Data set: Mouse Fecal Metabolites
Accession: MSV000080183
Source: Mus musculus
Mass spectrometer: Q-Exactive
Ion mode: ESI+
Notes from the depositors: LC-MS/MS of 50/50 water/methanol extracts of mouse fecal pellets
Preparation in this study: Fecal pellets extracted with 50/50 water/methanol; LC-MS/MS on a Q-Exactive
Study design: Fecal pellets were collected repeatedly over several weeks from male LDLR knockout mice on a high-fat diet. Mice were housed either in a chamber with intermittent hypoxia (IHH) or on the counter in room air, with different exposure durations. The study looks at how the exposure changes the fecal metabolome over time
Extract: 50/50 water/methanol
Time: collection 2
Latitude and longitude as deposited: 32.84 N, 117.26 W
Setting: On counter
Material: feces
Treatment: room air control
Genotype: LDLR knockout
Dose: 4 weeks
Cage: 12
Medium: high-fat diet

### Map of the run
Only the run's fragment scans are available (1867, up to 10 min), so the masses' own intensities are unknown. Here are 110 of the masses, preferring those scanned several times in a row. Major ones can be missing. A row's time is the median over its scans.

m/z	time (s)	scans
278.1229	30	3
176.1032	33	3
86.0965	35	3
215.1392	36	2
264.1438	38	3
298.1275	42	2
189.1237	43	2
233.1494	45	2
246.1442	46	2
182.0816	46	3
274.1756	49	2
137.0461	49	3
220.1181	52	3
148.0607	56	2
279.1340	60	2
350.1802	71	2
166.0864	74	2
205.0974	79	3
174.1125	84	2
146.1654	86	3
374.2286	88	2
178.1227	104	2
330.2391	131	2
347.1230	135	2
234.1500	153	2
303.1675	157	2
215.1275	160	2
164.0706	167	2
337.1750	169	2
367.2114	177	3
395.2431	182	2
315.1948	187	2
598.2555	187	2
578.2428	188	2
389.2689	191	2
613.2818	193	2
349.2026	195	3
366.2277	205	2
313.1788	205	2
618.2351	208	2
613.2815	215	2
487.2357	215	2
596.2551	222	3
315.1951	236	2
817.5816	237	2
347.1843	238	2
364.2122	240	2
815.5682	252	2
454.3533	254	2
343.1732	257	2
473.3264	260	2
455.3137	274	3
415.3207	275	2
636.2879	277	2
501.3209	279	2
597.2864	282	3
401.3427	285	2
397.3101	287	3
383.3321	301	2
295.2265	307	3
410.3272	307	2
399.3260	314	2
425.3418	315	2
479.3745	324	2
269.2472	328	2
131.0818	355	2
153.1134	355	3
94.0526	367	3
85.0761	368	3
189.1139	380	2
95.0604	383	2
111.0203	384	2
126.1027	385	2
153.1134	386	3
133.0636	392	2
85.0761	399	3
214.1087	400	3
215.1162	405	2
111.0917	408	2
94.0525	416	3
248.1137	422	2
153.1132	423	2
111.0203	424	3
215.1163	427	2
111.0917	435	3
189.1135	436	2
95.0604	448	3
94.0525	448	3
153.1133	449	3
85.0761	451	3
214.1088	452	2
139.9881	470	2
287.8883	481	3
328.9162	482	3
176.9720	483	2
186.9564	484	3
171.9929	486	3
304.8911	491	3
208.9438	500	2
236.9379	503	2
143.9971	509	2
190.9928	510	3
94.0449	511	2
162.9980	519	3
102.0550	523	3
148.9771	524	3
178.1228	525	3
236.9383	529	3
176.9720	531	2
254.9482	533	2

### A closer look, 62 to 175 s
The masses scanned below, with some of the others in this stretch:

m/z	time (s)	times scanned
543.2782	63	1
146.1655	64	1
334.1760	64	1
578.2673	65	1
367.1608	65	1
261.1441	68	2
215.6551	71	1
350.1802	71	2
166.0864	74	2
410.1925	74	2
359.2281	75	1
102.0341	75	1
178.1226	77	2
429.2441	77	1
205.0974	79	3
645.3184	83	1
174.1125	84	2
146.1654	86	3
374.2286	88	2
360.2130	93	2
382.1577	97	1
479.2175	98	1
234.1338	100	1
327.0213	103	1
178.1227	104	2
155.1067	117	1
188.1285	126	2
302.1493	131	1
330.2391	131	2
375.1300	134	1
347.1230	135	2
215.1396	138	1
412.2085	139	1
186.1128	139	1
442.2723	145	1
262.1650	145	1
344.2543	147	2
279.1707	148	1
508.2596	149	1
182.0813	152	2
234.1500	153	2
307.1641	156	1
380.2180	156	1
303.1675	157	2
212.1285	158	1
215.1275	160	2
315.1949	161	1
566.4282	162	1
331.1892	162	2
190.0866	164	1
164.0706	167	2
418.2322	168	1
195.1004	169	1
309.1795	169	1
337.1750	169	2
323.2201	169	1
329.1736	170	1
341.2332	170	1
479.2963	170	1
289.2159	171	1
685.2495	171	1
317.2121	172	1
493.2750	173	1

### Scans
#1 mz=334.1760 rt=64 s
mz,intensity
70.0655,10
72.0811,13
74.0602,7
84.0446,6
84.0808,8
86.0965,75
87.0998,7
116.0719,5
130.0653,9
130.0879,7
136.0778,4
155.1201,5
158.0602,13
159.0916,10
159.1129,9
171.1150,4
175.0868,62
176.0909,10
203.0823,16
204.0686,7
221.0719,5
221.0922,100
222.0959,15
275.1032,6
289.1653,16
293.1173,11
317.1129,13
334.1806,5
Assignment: C17H24N3O4+; most likely C17H23N3O4 as [M+H]+. No structure assigned. Confidence 0.92.
Ranked candidates for C17H23N3O4 [M+H]+: CC(C)CC(N)C(=O)NC(CC1C(=O)Nc2ccccc21)C(=O)O (in silico): 11% | not listed: 89%
Peaks: 70.0655: C4H8N+ | 72.0811: C4H10N+ | 74.0602: C3H8NO+ | 84.0446: C4H6NO+ | 84.0808: C5H10N+ | 86.0965: C5H12N+ | 130.0653: C9H8N+ | 158.0602: C10H8NO+ | 159.0916: C10H11N2+ | 159.1129: C7H15N2O2+ | 175.0868: C10H11N2O+ | 203.0823: C11H11N2O2+ | 221.0719: C14H9N2O+ | 221.0922: C11H13N2O3+ | 275.1032: C14H15N2O4+ (C3H9N lost)

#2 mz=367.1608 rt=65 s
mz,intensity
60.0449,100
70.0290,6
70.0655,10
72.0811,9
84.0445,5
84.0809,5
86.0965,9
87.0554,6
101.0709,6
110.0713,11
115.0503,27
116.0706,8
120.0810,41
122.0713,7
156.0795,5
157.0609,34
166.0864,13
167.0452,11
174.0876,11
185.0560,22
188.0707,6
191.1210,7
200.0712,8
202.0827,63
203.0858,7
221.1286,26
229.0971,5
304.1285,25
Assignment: Tentatively Ser-Asn-Phe, NC(=O)CC(NC(=O)C(N)CO)C(=O)NC(Cc1ccccc1)C(=O)O or a related isomer (C16H22N4O6, [M+H]+). Confidence 0.54. Likely class: Polypeptides.
Peaks: 60.0449: C2H6NO+ | 70.0290: C3H4NO+ | 70.0655: C4H8N+ | 72.0811: C4H10N+ | 84.0445: C4H6NO+ | 84.0809: C5H10N+ | 86.0965: C5H12N+ | 87.0554: C3H7N2O+ | 101.0709: C4H9N2O+ | 110.0713: C5H8N3+ | 115.0503: C4H7N2O2+ | 116.0706: C5H10NO2+ | 120.0810: C8H10N+ | 122.0713: C6H8N3+ | 157.0609: C6H9N2O3+ | 166.0864: C9H12NO2+ | 167.0452: C7H7N2O3+ | 174.0876: C6H12N3O3+ | 185.0560: C7H9N2O4+ | 188.0707: C11H10NO2+ | 200.0712: C12H10NO2+ | 202.0827: C7H12N3O4+ | 221.1286: C12H17N2O2+ | 229.0971: C13H13N2O2+ | 304.1285: C15H18N3O4+ (CH5NO2 lost)

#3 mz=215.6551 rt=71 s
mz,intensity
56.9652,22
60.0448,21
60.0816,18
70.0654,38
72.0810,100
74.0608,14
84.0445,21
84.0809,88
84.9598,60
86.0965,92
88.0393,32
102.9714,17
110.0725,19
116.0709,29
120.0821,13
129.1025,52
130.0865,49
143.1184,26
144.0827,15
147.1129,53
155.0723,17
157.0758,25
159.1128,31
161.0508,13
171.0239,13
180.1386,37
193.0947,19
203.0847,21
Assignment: No confident formula. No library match.

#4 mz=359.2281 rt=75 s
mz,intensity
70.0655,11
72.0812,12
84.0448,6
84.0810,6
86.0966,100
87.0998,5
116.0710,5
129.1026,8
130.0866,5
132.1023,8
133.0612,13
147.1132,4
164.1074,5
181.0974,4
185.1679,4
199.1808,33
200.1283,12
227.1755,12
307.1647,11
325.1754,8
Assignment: Tentatively Ile-Leu-Asn, CCC(C)C(N)C(=O)NC(CC(C)C)C(=O)NC(CC(N)=O)C(=O)O or a related isomer (C16H30N4O5, [M+H]+). Confidence 0.50. Likely class: Polypeptides.
Ranked candidates for C16H30N4O5 [M+H]+: Ile-Leu-Asn, CCC(C)C(N)C(=O)NC(CC(C)C)C(=O)NC(CC(N)=O)C(=O)O: 10% | Leu-Leu-Asn, CC(C)CC(N)C(=O)NC(CC(C)C)C(=O)NC(CC(N)=O)C(=O)O: 6% | Leu-Ile-Asn, CCC(C)C(NC(=O)C(N)CC(C)C)C(=O)NC(CC(N)=O)C(=O)O: 5% | Ile-Ile-Asn, CCC(C)C(N)C(=O)NC(C(=O)NC(CC(N)=O)C(=O)O)C(C)CC: 5% | not listed: 74%
Peaks: 70.0655: C4H8N+ | 72.0812: C4H10N+ | 84.0448: C4H6NO+ | 84.0810: C5H10N+ | 86.0966: C5H12N+ | 116.0710: C5H10NO2+ | 129.1026: C6H13N2O+ | 130.0866: C6H12NO2+ | 132.1023: C6H14NO2+ | 133.0612: C4H9N2O3+ | 147.1132: C6H15N2O2+ | 164.1074: C10H14NO+ | 181.0974: C9H13N2O2+ | 199.1808: C11H23N2O+ | 200.1283: C10H18NO3+ | 227.1755: C12H23N2O2+

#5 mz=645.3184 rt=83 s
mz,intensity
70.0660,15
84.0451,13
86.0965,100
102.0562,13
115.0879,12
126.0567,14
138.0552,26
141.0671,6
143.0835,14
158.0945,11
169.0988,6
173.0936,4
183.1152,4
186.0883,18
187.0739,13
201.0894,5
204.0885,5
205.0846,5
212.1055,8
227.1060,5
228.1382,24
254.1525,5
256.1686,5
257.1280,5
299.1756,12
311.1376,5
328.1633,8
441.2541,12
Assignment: Fragments with one fitting formula: 86.0965 C5H12N+, 84.0451 C4H6NO+, 70.0660 C4H8N+. Often a marker: 86.0965 (leucine or isoleucine immonium), 70.0660 (proline immonium); isomers are possible. No confident formula. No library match.

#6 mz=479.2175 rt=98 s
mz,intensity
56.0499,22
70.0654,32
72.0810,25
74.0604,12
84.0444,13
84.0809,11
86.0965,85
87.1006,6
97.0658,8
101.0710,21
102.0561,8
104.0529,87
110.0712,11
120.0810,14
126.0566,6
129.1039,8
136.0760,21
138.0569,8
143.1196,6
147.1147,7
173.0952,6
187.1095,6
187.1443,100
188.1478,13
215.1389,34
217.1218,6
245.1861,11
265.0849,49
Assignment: C19H35N4O8S+; most likely C19H34N4O8S as [M+H]+. No structure assigned. Confidence 0.97.
Peaks: 56.0499: C3H6N+ | 70.0654: C4H8N+ | 72.0810: C4H10N+ | 74.0604: C3H8NO+ | 84.0444: C4H6NO+ | 84.0809: C5H10N+ | 86.0965: C5H12N+ | 97.0658: C6H9O+ | 101.0710: C4H9N2O+ | 102.0561: C4H8NO2+ | 104.0529: C4H10NS+ | 110.0712: C5H8N3+ | 120.0810: C8H10N+ | 136.0760: C8H10NO+ | 187.1443: C9H19N2O2+ | 215.1389: C10H19N2O3+ | 217.1218: C14H17O2+ | 245.1861: C12H25N2O3+ | 265.0849: C9H17N2O5S+

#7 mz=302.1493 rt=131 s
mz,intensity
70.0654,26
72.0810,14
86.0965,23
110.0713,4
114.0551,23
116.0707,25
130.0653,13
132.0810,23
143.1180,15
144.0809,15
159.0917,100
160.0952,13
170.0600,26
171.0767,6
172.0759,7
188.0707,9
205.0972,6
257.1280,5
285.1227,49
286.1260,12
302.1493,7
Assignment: [M+H]+ of C16H19N3O3: trp-pro, NC(Cc1c[nH]c2ccccc12)C(=O)N1CCCC1C(=O)O, or an isomer much like it. Confidence 0.90. Likely class: Carboxylic acids and derivatives.
Peaks: 70.0654: C4H8N+ | 72.0810: C4H10N+ | 86.0965: C5H12N+ | 110.0713: C5H8N3+ | 114.0551: C5H8NO2+ | 116.0707: C5H10NO2+ | 130.0653: C9H8N+ | 132.0810: C9H10N+ | 143.1180: C7H15N2O+ | 144.0809: C10H10N+ | 159.0917: C10H11N2+ | 170.0600: C11H8NO+ | 171.0767: C7H11N2O3+ | 172.0759: C11H10NO+ | 188.0707: C11H10NO2+ | 205.0972: C11H13N2O2+ (C5H7NO lost) | 257.1280: C15H17N2O2+ (CH3NO lost) | 285.1227: C16H17N2O3+ (NH3 lost) | 302.1493: C16H20N3O3+ (precursor)

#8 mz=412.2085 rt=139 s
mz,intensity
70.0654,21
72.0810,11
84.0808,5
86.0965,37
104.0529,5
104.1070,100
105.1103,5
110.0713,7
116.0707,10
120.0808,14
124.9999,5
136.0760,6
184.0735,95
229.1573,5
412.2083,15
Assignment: C17H35NO8P+; most likely C17H34NO8P as [M+H]+. No structure assigned. Confidence 0.91.
Peaks: 70.0654: C4H8N+ | 72.0810: C4H10N+ | 84.0808: C5H10N+ | 86.0965: C5H12N+ | 104.1070: C5H14NO+ | 116.0707: C5H10NO2+ | 120.0808: C8H10N+ | 124.9999: C2H6O4P+ | 136.0760: C8H10NO+ | 184.0735: C5H15NO4P+ | 229.1573: C16H21O+ | 412.2083: C17H35NO8P+ (precursor)

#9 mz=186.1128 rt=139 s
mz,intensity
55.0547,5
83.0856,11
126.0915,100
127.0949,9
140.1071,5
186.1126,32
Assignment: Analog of Levetiracetam acid (CCC(C(=O)O)N1CCCC1=O); mass difference +14.0157, +CH2. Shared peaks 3, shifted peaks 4. That gives C9H15NO3 ([M+H]+). Treat the relationship as a lead only.
Peaks: 55.0547: C4H7+ | 126.0915: C7H12NO+ (C2H4O2 lost) | 140.1071: C8H14NO+ (CH2O2 lost) | 186.1126: C9H16NO3+ (precursor)

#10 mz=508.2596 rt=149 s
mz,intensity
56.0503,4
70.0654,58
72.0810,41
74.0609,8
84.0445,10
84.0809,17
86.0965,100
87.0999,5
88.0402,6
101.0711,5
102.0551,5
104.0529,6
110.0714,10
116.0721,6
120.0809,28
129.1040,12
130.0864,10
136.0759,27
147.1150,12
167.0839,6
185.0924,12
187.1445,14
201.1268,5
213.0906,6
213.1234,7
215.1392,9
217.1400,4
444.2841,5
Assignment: Fragments with one fitting formula: 120.0809 C8H10N+, 102.0551 C4H8NO2+, 101.0711 C4H9N2O+, 88.0402 C3H6NO2+, 86.0965 C5H12N+, 84.0809 C5H10N+, 84.0445 C4H6NO+, 74.0609 C3H8NO+, 72.0810 C4H10N+, 70.0654 C4H8N+. Often a marker: 120.0809 (phenylalanine immonium), 86.0965 (leucine or isoleucine immonium), 84.0809 (lysine or pipecolate immonium); isomers are possible. No confident formula. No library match.

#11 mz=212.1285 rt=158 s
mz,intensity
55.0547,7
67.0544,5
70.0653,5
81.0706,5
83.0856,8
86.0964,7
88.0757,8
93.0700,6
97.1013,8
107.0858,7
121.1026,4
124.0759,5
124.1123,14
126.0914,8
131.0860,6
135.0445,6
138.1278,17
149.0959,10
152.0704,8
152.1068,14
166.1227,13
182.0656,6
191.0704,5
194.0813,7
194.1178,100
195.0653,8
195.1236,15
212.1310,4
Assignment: C11H18NO3+; most likely C11H17NO3 as [M+H]+. No structure assigned. Confidence 0.81.
Peaks: 55.0547: C4H7+ | 67.0544: C5H7+ | 70.0653: C4H8N+ | 81.0706: C6H9+ | 83.0856: C6H11+ | 86.0964: C5H12N+ | 88.0757: C4H10NO+ | 93.0700: C7H9+ | 97.1013: C7H13+ | 107.0858: C8H11+ | 124.0759: C7H10NO+ (C4H8O2 lost) | 124.1123: C8H14N+ (C3H4O3 lost) | 126.0914: C7H12NO+ (C4H6O2 lost) | 131.0860: C10H11+ | 135.0445: C8H7O2+ | 138.1278: C9H16N+ (C2H2O3 lost) | 149.0959: C10H13O+ (CH5NO2 lost) | 152.0704: C8H10NO2+ (C3H8O lost) | 152.1068: C9H14NO+ (C2H4O2 lost) | 166.1227: C10H16NO+ (CH2O2 lost) | 194.1178: C11H16NO2+ (H2O lost)

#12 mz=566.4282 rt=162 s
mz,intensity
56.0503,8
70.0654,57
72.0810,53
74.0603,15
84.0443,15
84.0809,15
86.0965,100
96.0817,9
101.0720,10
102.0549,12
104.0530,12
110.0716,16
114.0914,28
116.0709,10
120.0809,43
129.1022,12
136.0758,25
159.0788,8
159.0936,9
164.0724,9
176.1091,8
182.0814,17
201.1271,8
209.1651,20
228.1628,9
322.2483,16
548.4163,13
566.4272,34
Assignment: Neutral losses: H2O to 548.4163. Fragments with one fitting formula: 120.0809 C8H10N+, 116.0709 C5H10NO2+, 102.0549 C4H8NO2+, 101.0720 C4H9N2O+, 96.0817 C6H10N+, 86.0965 C5H12N+, 84.0809 C5H10N+, 84.0443 C4H6NO+, 74.0603 C3H8NO+, 72.0810 C4H10N+, 70.0654 C4H8N+, 56.0503 C3H6N+. Often a marker: 120.0809 (phenylalanine immonium), 86.0965 (leucine or isoleucine immonium), 70.0654 (proline immonium); isomers are possible. Formula candidates: C30H56N5O5+ 0.36. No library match.

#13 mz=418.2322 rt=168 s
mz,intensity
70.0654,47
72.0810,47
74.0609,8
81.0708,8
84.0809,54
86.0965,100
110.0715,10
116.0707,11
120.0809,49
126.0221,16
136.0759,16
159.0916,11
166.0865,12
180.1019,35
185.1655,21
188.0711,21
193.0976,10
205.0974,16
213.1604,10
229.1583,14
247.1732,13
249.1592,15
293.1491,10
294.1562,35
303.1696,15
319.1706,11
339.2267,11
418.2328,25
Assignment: Fragments with one fitting formula: 159.0916 C10H11N2+, 120.0809 C8H10N+, 116.0707 C5H10NO2+, 86.0965 C5H12N+, 84.0809 C5H10N+, 81.0708 C6H9+, 74.0609 C3H8NO+, 72.0810 C4H10N+, 70.0654 C4H8N+. Often a marker: 120.0809 (phenylalanine immonium), 86.0965 (leucine or isoleucine immonium), 84.0809 (lysine or pipecolate immonium); isomers are possible. No confident formula. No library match.

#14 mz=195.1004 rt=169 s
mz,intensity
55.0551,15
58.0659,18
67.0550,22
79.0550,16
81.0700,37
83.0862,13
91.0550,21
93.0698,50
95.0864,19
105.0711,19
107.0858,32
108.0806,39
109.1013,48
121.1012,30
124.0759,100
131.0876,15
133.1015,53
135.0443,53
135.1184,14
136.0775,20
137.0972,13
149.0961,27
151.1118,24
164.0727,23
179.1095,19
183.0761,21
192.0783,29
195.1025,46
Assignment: Ion formula C11H15O3+; adduct and structure open. Confidence 0.92.
Peaks: 55.0551: C4H7+ | 67.0550: C5H7+ | 79.0550: C6H7+ | 81.0700: C6H9+ | 83.0862: C6H11+ | 91.0550: C7H7+ | 93.0698: C7H9+ | 95.0864: C7H11+ | 105.0711: C8H9+ (C3H6O3 lost) | 107.0858: C8H11+ (C3H4O3 lost) | 109.1013: C8H13+ (C3H2O3 lost) | 121.1012: C9H13+ (C2H2O3 lost) | 133.1015: C10H13+ (CH2O3 lost) | 135.0443: C8H7O2+ (C3H8O lost) | 137.0972: C9H13O+ (C2H2O2 lost) | 149.0961: C10H13O+ (CH2O2 lost) | 151.1118: C10H15O+ (CO2 lost) | 195.1025: C11H15O3+ (precursor)

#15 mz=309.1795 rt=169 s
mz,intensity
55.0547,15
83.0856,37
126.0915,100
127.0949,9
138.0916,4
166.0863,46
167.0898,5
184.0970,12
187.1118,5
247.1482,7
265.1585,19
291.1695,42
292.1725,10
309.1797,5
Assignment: Neutral losses: H2O to 291.1695. Formula candidates: C16H25N2O4+ 0.83. The first would be C16H24N2O4 as [M+H]+. If C16H25N2O4+: assigned ions: 291.1695 C16H23N2O3+, 187.1118 C13H15O+, 184.0970 C9H14NO3+, 166.0863 C9H12NO2+, 138.0916 C8H12NO+, 126.0915 C7H12NO+, 83.0856 C6H11+, 55.0547 C4H7+. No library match.

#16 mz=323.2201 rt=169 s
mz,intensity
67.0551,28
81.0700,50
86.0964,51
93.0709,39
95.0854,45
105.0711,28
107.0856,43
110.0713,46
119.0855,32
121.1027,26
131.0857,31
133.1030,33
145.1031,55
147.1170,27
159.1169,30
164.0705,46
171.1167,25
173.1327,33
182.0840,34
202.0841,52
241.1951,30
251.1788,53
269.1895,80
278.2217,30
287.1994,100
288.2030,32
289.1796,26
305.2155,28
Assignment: Neutral losses: 2 H2O to 287.1994, 3 H2O to 269.1895. Fragments with one fitting formula: 173.1327 C13H17+, 159.1169 C12H15+, 147.1170 C11H15+, 131.0857 C10H11+, 119.0855 C9H11+, 107.0856 C8H11+, 105.0711 C8H9+, 95.0854 C7H11+, 93.0709 C7H9+, 86.0964 C5H12N+, 81.0700 C6H9+, 67.0551 C5H7+. Often a marker: 86.0964 (leucine or isoleucine immonium); isomers are possible. No confident formula. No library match.

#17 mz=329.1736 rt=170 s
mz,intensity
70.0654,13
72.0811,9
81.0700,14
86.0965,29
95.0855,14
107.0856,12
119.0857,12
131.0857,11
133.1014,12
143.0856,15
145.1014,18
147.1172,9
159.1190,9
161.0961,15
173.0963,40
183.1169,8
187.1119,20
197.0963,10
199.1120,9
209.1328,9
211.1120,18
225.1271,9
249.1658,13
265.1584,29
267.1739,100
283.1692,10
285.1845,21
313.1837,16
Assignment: Neutral losses: CO2 to 285.1845, CH2O2 to 283.1692, CH2O2 + H2O to 265.1584. Fragments with one fitting formula: 147.1172 C11H15+, 145.1014 C11H13+, 143.0856 C11H11+, 133.1014 C10H13+, 131.0857 C10H11+, 119.0857 C9H11+, 107.0856 C8H11+, 95.0855 C7H11+, 86.0965 C5H12N+, 81.0700 C6H9+, 72.0811 C4H10N+, 70.0654 C4H8N+. Often a marker: 86.0965 (leucine or isoleucine immonium); isomers are possible. No confident formula. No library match.

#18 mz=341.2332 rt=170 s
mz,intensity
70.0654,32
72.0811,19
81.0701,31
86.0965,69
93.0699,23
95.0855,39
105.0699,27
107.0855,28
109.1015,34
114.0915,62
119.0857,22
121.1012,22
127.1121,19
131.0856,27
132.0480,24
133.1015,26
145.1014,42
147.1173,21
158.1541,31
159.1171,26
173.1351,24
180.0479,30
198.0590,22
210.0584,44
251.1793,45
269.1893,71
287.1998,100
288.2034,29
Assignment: Fragments with one fitting formula: 147.1173 C11H15+, 133.1015 C10H13+, 131.0856 C10H11+, 121.1012 C9H13+, 119.0857 C9H11+, 109.1015 C8H13+, 107.0855 C8H11+, 105.0699 C8H9+, 95.0855 C7H11+, 93.0699 C7H9+, 86.0965 C5H12N+, 81.0701 C6H9+, 72.0811 C4H10N+, 70.0654 C4H8N+. Often a marker: 86.0965 (leucine or isoleucine immonium), 70.0654 (proline immonium); isomers are possible. Formula candidates: C20H29N4O+ 0.18. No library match.

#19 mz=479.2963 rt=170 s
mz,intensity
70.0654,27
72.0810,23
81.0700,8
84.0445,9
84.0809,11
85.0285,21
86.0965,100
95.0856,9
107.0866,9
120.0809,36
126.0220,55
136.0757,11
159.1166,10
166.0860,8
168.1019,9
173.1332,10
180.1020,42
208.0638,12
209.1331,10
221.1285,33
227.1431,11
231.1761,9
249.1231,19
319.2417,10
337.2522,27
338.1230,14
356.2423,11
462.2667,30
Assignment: Fragments with one fitting formula: 173.1332 C13H17+, 159.1166 C12H15+, 120.0809 C8H10N+, 107.0866 C8H11+, 95.0856 C7H11+, 86.0965 C5H12N+, 85.0285 C4H5O2+, 84.0809 C5H10N+, 84.0445 C4H6NO+, 81.0700 C6H9+, 72.0810 C4H10N+, 70.0654 C4H8N+. Often a marker: 120.0809 (phenylalanine immonium), 86.0965 (leucine or isoleucine immonium), 70.0654 (proline immonium); isomers are possible. Formula candidates: C26H43N2O4S+ 0.13. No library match.

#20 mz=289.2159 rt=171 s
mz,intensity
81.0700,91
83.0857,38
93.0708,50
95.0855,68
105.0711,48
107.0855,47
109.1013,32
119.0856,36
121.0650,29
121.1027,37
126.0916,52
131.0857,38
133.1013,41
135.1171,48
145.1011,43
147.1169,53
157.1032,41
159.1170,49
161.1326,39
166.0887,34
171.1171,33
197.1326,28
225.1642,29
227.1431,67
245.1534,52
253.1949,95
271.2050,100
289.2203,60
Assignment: Neutral losses: H2O to 271.2050, 2 H2O to 253.1949. Fragments with one fitting formula: 171.1171 C13H15+, 161.1326 C12H17+, 159.1170 C12H15+, 147.1169 C11H15+, 145.1011 C11H13+, 135.1171 C10H15+, 133.1013 C10H13+, 131.0857 C10H11+, 119.0856 C9H11+, 109.1013 C8H13+, 107.0855 C8H11+, 105.0711 C8H9+, 95.0855 C7H11+, 93.0708 C7H9+, 83.0857 C6H11+, 81.0700 C6H9+. No confident formula. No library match.

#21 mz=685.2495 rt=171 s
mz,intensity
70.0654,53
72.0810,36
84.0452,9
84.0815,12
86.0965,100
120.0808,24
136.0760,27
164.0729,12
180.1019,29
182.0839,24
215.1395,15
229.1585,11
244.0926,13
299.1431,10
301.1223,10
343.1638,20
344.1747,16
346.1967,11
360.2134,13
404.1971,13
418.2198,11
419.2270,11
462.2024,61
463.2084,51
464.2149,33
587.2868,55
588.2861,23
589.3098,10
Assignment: Tentative composition C33H41N4O10S+. Confidence 0.69.
Peaks: 70.0654: C4H8N+ | 72.0810: C4H10N+ | 84.0452: C4H6NO+ | 84.0815: C5H10N+ | 86.0965: C5H12N+ | 120.0808: C8H10N+ | 136.0760: C8H10NO+ | 180.1019: C10H14NO2+ | 215.1395: C10H19N2O3+ | 229.1585: C16H21O+ | 244.0926: C9H14N3O5+ | 360.2134: C16H30N3O6+ | 587.2868: C33H39N4O6+ (H2O4S lost)

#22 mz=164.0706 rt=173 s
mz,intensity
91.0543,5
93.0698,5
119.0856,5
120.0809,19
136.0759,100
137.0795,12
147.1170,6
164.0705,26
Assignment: Tentatively Tyrosine, NC(Cc1ccc(O)cc1)C(=O)O or a related isomer (C9H11NO3, [M+H-H2O]+). Confidence 0.57.
Peaks: 91.0543: C7H7+ (C2H3NO2 lost) | 93.0698: C7H9+ (C2HNO2 lost) | 120.0809: C8H10N+ (CO2 lost) | 136.0759: C8H10NO+ (CO lost) | 164.0705: C9H10NO2+ (precursor)

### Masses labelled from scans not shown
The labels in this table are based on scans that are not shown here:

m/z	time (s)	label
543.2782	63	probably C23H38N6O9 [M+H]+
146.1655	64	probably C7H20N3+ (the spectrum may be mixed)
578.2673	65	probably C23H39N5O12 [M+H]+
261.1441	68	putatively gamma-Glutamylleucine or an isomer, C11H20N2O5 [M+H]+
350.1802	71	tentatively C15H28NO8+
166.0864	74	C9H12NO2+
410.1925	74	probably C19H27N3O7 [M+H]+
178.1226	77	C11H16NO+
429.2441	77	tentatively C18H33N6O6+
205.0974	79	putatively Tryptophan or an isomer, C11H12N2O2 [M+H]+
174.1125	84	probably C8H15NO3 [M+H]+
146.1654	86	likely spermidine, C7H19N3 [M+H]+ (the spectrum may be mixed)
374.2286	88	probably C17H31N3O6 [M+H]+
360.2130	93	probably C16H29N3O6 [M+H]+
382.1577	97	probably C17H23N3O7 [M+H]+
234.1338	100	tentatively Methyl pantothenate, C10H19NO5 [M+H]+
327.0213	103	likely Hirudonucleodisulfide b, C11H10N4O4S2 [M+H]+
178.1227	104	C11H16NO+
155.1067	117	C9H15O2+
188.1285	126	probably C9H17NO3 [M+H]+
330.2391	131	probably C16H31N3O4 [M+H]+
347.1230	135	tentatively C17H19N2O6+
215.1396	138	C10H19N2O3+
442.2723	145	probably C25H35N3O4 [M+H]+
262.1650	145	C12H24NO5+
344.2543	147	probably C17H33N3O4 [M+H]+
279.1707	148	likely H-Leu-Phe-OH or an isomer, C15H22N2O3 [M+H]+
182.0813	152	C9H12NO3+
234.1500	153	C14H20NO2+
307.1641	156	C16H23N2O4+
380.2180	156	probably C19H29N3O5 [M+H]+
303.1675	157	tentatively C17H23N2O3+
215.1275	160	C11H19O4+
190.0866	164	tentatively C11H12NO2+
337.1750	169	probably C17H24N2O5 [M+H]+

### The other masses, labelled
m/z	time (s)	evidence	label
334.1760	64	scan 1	probably C17H23N3O4 [M+H]+
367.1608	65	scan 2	tentatively Ser-Asn-Phe or an isomer, C16H22N4O6 [M+H]+
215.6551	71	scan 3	no label
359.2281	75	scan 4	tentatively Ile-Leu-Asn or an isomer, C16H30N4O5 [M+H]+
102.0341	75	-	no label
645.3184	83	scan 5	no label
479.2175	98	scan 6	probably C19H34N4O8S [M+H]+
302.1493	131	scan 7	trp-pro or an isomer, C16H19N3O3 [M+H]+
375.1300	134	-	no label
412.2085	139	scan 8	probably C17H34NO8P [M+H]+
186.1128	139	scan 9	probably C9H15NO3 [M+H]+
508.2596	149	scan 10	no label
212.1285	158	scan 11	probably C11H17NO3 [M+H]+
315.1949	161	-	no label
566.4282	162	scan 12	no label
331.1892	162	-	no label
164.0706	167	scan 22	tentatively Tyrosine or an isomer, C9H11NO3 [M+H-H2O]+
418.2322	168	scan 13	no label
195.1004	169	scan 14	C11H15O3+
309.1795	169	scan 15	no label
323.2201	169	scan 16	no label
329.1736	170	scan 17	no label
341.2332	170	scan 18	no label
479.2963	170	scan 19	no label
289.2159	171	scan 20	no label
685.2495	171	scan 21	tentatively C33H41N4O10S+
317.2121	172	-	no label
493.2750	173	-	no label